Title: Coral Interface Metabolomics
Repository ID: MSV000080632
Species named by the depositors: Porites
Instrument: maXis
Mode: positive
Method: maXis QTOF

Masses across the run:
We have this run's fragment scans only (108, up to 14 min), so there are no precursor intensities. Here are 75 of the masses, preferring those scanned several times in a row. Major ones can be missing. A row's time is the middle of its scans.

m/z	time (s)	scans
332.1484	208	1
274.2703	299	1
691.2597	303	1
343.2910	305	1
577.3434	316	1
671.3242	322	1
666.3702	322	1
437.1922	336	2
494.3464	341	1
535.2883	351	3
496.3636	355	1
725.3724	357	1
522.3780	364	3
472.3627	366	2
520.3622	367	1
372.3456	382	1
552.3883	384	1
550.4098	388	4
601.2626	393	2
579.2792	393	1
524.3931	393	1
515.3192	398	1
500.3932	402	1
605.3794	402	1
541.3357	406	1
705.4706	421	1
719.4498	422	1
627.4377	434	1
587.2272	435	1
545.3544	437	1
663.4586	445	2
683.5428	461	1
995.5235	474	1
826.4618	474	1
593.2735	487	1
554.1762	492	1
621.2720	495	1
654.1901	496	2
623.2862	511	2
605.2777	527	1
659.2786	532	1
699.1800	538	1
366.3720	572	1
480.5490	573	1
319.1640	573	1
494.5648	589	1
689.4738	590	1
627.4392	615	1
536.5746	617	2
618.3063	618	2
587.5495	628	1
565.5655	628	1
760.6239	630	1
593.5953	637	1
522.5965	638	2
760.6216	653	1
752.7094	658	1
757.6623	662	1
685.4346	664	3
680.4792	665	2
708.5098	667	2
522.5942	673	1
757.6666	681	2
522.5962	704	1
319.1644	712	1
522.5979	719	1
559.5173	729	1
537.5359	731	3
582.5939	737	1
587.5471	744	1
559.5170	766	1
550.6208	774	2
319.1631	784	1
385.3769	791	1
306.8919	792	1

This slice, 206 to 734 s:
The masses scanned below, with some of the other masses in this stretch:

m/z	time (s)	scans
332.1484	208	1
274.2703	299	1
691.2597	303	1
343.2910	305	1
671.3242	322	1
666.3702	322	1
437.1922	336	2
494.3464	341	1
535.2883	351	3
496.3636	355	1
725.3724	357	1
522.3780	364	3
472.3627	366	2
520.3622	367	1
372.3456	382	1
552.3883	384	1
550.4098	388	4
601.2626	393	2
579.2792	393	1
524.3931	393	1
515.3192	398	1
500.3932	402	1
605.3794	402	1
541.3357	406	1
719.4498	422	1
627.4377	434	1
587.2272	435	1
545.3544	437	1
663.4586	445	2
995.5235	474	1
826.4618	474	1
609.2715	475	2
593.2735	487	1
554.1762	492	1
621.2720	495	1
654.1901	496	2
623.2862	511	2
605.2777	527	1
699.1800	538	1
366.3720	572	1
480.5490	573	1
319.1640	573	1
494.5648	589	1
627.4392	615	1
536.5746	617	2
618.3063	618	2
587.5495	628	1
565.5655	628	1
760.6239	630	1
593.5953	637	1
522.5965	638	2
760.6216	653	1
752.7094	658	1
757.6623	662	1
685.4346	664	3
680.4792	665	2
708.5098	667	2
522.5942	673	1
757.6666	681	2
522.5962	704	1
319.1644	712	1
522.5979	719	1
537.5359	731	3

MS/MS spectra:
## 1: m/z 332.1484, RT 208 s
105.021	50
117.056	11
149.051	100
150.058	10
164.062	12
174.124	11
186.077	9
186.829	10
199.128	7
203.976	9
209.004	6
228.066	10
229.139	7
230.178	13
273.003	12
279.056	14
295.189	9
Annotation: Ion formula probably C18H22NO5+. This scan alone may not settle the call. Some main peaks are unassigned, so the spectrum may be mixed.

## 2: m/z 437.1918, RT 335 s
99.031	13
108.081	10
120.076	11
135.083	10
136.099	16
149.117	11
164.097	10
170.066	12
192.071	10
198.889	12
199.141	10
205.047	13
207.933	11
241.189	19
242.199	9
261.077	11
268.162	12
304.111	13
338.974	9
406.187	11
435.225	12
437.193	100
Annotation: Ion formula probably C24H30NaO6+. Another ion of the same compound would help confirm this.

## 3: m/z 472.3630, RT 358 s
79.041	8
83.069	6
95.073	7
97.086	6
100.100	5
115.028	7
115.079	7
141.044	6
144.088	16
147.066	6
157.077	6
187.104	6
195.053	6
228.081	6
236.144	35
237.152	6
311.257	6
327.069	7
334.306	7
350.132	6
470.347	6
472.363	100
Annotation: Small ions: 141.044 C9H5N2+. No confident formula. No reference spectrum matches.

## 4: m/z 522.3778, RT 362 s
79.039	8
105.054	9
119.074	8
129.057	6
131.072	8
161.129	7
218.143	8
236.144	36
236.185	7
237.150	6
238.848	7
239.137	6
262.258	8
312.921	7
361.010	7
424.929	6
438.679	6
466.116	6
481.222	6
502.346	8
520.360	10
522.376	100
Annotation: Small ions: 105.054 C4H9O3+, 79.039 C2H7O3+. No confident formula. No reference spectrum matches.

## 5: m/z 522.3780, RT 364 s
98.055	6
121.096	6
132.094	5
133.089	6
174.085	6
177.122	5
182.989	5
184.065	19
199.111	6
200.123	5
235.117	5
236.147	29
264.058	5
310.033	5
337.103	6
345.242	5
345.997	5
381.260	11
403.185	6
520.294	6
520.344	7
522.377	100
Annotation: Ion formula probably C30H52NO6+.

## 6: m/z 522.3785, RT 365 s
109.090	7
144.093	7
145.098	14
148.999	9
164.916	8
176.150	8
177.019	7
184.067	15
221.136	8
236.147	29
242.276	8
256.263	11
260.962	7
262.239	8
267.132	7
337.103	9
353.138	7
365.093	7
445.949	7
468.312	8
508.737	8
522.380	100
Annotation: Ion formula probably C30H52NO6+.

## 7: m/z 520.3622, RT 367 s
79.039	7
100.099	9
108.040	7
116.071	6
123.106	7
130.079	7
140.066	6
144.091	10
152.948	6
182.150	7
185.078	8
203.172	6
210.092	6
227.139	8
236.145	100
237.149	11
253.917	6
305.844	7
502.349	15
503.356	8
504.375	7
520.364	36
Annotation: Small ions: 116.071 C5H10NO2+, 79.039 C2H7O3+. No confident formula. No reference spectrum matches.

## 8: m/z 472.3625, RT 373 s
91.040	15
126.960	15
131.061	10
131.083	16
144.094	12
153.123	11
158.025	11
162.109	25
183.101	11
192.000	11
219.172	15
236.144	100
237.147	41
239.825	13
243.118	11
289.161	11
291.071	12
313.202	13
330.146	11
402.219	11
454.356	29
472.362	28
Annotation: Ion formula probably C26H50NO6+.

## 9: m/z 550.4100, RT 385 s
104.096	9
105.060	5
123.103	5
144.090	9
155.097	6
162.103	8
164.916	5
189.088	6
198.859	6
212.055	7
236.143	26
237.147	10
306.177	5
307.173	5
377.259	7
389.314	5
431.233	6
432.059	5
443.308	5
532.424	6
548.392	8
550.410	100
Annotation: Ion formula probably C32H56NO6+.

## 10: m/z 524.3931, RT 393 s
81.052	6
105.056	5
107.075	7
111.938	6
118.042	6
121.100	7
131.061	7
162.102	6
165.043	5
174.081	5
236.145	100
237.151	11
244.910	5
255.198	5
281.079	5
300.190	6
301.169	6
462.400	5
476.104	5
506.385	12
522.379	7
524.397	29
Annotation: Ion formula probably C30H54NO6+.

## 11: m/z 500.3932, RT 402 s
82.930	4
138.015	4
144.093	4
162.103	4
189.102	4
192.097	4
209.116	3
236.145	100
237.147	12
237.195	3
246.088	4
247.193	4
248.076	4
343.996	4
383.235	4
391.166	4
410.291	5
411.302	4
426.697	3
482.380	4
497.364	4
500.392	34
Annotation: Ion formula probably C28H54NO6+.

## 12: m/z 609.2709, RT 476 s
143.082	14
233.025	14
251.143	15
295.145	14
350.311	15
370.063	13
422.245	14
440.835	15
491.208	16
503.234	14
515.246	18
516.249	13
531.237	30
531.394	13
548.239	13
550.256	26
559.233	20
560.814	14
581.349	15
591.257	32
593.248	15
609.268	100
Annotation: Ion formula probably C35H37N4O6+. Likely class: Tetrapyrroles and derivatives.
Annotated peaks: 143.082 C6H11N2O2+ | 251.143 C18H19O+ | 295.145 C18H19N2O2+ | 422.245 C25H32N3O3+ (C10H5NO3 lost) | 491.208 C30H27N4O3+ (C5H10O3 lost) | 503.234 C33H31N2O3+ (C2H6N2O3 lost) | 515.246 C33H31N4O2+ (C2H6O4 lost) | 516.249 C30H34N3O5+ (C5H3NO lost) | 531.237 C33H31N4O3+ (C2H6O3 lost) | 550.256 C33H34N4O4+• | 559.233 C34H31N4O4+ | 591.257 C35H35N4O5+ (H2O lost) | 609.268 precursor

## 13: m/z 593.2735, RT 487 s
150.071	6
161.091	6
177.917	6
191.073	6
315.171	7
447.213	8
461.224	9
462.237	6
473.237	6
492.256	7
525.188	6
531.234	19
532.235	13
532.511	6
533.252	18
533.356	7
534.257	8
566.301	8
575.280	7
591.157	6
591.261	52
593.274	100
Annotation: Ion formula probably C35H37N4O5+. This scan alone may not settle the call.

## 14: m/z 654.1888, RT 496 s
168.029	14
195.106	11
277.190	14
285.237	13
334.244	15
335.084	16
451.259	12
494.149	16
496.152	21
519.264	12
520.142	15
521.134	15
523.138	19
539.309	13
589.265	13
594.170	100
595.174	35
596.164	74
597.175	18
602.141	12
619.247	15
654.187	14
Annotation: Neutral losses: C2H4O2 to 594.170. No confident formula. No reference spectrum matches.

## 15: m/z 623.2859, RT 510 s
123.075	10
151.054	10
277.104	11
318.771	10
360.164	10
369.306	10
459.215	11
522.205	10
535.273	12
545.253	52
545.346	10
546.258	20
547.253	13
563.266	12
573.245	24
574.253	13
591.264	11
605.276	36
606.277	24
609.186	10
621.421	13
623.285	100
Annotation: Ion formula probably C36H39N4O6+. Likely class: Tetrapyrroles and derivatives.
Annotated peaks: 151.054 C12H7+ | 535.273 C35H37NO4+• | 547.253 C30H35N4O6+ (C6H4 lost) | 563.266 C34H35N4O4+ (C2H4O2 lost) | 605.276 C36H37N4O5+ (H2O lost) | 623.285 precursor
Ranked candidates for C36H38N4O6 [M+H]+: C=CC1=C(C)c2cc3nc(c(CC(=O)OC)c4[nH]c(cc5[nH]c(cc1n2)c(C)c5CC)c(C)c4C(=O)O)C(C=CC(=O)OC)C3C: 14% | COC(=O)CCC1=C(C)C2=NC1=CC1=NC(=CC3=NC(=Cc4[nH]c(c(=C(C)O)c4C)=C2)C(C(C)=O)=C3C)C(C)=C1CCC(=O)OC: 12% | CCC1=C(C)C(=O)NC1=Cc1[nH]c(C#CC#Cc2[nH]c(C=C3NC(=O)C(C)=C3CC)c(C)c2CCC(=O)O)c(CCC(=O)O)c1C: 7% | C=Cc1c(C)c2cc3nc(c(CC(=O)OC)c4nc(cc5[nH]c(cc1[nH]2)c(C)c5CC)C(C)=C4C(=O)OC)C(CCC(=O)O)=C3C: 6% | something else: 61%

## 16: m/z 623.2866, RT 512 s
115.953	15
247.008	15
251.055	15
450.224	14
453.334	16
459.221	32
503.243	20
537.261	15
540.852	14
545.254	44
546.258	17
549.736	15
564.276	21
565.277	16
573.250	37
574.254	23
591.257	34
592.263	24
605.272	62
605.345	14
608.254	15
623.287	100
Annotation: Ion formula probably C36H39N4O6+.

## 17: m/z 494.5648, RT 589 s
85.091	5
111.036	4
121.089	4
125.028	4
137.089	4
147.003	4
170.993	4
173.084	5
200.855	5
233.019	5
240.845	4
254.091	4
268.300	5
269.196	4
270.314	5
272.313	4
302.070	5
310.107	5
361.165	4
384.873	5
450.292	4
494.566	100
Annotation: Ion formula probably C34H72N+.

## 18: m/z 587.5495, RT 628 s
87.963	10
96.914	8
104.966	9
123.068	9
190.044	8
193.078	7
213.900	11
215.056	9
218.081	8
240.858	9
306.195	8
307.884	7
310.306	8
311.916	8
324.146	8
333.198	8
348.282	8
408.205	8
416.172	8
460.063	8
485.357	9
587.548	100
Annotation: Ion formula probably C36H72N2NaO2+. Another ion of the same compound would help confirm this.

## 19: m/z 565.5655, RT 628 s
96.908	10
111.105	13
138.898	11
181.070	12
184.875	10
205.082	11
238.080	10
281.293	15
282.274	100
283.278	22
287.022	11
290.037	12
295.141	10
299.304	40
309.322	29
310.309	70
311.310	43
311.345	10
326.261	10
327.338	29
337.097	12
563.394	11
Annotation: Ion formula probably C36H73N2O2+. Some main peaks are unassigned, so the spectrum may be mixed.

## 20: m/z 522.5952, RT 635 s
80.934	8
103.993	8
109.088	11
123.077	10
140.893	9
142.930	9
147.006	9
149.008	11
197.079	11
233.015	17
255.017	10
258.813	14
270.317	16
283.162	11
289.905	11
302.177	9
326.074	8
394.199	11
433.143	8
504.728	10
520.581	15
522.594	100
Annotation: Ion formula probably C36H76N+.

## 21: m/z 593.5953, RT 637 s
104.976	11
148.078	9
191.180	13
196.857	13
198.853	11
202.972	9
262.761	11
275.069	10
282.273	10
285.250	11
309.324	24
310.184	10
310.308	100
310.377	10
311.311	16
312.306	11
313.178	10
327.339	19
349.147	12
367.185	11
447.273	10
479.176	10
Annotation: Ion formula probably C38H77N2O2+.

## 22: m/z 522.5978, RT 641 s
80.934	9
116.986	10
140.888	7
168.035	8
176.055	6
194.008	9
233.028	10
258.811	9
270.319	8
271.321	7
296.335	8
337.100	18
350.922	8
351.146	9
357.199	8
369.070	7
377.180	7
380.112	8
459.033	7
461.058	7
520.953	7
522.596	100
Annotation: Ion formula probably C36H76N+. This scan alone may not settle the call.

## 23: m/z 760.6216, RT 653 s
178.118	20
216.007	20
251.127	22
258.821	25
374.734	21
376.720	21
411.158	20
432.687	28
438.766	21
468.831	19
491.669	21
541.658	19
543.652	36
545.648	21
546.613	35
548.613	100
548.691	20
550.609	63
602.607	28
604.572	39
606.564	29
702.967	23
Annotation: Ion formula probably C43H87NO7P+. This scan alone may not settle the call.

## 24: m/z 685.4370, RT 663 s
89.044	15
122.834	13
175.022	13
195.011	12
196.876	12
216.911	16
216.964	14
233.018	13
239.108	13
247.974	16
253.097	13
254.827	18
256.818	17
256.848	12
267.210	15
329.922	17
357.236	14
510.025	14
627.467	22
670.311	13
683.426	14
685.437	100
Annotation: Ion formula probably C42H63NaO4P+. Another ion of the same compound would help confirm this. Some main peaks are unassigned, so the spectrum may be mixed.

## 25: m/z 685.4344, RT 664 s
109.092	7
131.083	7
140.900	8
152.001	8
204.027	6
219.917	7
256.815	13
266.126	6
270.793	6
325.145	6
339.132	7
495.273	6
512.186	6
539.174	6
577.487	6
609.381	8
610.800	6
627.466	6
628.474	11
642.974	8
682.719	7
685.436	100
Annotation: The ion is C42H63NaO4P+. Another ion of the same compound would help confirm this.

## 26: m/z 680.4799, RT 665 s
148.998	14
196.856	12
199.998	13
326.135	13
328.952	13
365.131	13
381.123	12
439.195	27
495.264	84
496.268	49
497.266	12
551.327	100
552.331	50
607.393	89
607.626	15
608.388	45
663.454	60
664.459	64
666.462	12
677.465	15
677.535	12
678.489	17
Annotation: Ion formula probably C42H67NO4P+.

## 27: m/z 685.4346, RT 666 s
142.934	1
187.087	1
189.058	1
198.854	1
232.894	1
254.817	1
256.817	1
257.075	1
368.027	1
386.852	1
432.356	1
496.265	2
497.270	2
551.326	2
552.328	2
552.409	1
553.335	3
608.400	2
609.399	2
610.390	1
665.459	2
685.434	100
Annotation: Ion formula probably C42H63NaO4P+. Another ion of the same compound would help confirm this.

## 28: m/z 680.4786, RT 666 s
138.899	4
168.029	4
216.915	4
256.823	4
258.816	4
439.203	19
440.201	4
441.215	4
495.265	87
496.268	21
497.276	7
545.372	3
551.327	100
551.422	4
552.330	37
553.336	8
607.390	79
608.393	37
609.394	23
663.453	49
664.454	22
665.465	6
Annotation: Likely Tris(2,4-di-tert-butylphenyl)phosphate, CC(C)(C)c1ccc(OP(=O)(Oc2ccc(C(C)(C)C)cc2C(C)(C)C)Oc2ccc(C(C)(C)C)cc2C(C)(C)C)c(C(C)(C)C)c1 (C42H63O4P, [M+NH4]+). Likely class: Organic phosphoric acids and derivatives.
Annotated peaks: 439.203 C26H32O4P+ | 440.201 C25H31NO4P+ | 495.265 C30H40O4P+ (C12H27N lost) | 551.327 C34H48O4P+ (C8H19N lost) | 551.422 C33H60O4P+ (C9H7N lost) | 607.390 C38H56O4P+ (C4H11N lost) | 663.453 C42H64O4P+ (NH3 lost)
Ranked candidates for C42H63O4P [M+NH4]+: Tris(2,4-di-tert-butylphenyl)phosphate, CC(C)(C)c1ccc(OP(=O)(Oc2ccc(C(C)(C)C)cc2C(C)(C)C)Oc2ccc(C(C)(C)C)cc2C(C)(C)C)c(C(C)(C)C)c1: 82% | something else: 18%

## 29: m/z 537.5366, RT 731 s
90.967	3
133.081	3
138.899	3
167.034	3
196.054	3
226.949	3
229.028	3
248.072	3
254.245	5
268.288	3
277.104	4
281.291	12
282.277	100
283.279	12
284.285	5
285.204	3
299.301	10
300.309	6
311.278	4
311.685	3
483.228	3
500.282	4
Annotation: Ion formula probably C34H69N2O2+. This scan alone may not settle the call.

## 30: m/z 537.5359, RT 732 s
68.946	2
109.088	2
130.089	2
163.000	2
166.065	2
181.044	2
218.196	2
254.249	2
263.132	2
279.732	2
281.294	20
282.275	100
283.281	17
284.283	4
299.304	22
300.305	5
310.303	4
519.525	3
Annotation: Ion formula probably C34H69N2O2+. This scan alone may not settle the call. Some main peaks are unassigned, so the spectrum may be mixed.

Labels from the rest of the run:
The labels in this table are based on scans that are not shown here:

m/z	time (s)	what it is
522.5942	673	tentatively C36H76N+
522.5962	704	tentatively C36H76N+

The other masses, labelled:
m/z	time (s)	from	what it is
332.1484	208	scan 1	tentatively C18H22NO5+ (the spectrum may be mixed)
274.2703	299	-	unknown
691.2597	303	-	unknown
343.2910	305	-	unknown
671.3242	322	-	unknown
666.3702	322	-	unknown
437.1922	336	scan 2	tentatively C24H30NaO6+
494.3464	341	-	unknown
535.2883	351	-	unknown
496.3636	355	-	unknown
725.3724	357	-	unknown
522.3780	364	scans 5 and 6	tentatively C30H52NO6+
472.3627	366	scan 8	tentatively C26H50NO6+
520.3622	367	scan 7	unknown
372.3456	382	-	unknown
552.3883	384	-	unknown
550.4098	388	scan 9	tentatively C32H56NO6+
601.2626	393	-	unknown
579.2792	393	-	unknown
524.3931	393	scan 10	tentatively C30H54NO6+
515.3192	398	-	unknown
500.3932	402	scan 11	tentatively C28H54NO6+
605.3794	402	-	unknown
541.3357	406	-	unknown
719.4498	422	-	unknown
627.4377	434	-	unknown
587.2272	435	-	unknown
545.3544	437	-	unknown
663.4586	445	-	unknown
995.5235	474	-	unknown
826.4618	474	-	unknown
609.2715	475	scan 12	tentatively C35H37N4O6+
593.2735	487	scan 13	tentatively C35H37N4O5+
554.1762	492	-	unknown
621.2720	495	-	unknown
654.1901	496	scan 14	unknown
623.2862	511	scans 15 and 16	tentatively C36H39N4O6+
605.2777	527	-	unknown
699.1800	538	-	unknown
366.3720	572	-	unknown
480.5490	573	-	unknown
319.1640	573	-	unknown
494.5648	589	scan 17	tentatively C34H72N+
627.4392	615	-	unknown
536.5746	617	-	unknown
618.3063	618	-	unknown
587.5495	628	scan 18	tentatively C36H72N2NaO2+
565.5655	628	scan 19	tentatively C36H73N2O2+ (the spectrum may be mixed)
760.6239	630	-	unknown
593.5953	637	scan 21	tentatively C38H77N2O2+
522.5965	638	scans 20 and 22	tentatively C36H76N+
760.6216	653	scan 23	tentatively C43H87NO7P+
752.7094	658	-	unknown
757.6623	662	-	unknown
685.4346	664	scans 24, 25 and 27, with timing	probably [M+Na]+ of the molecule that gives 680.4792 (likely Tris(2,4-di-tert-butylphenyl)phosphate), usually a lab contaminant
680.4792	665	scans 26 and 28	likely Tris(2,4-di-tert-butylphenyl)phosphate, C42H63O4P [M+NH4]+, usually a lab contaminant
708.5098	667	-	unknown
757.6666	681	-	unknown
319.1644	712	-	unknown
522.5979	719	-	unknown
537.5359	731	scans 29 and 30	tentatively C34H69N2O2+

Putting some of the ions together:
- At 665 s, 2 masses probably come from one molecule, likely Tris(2,4-di-tert-butylphenyl)phosphate (C42H63O4P), usually a lab contaminant: 680.4792 [M+NH4]+ and 685.4346 [M+Na]+.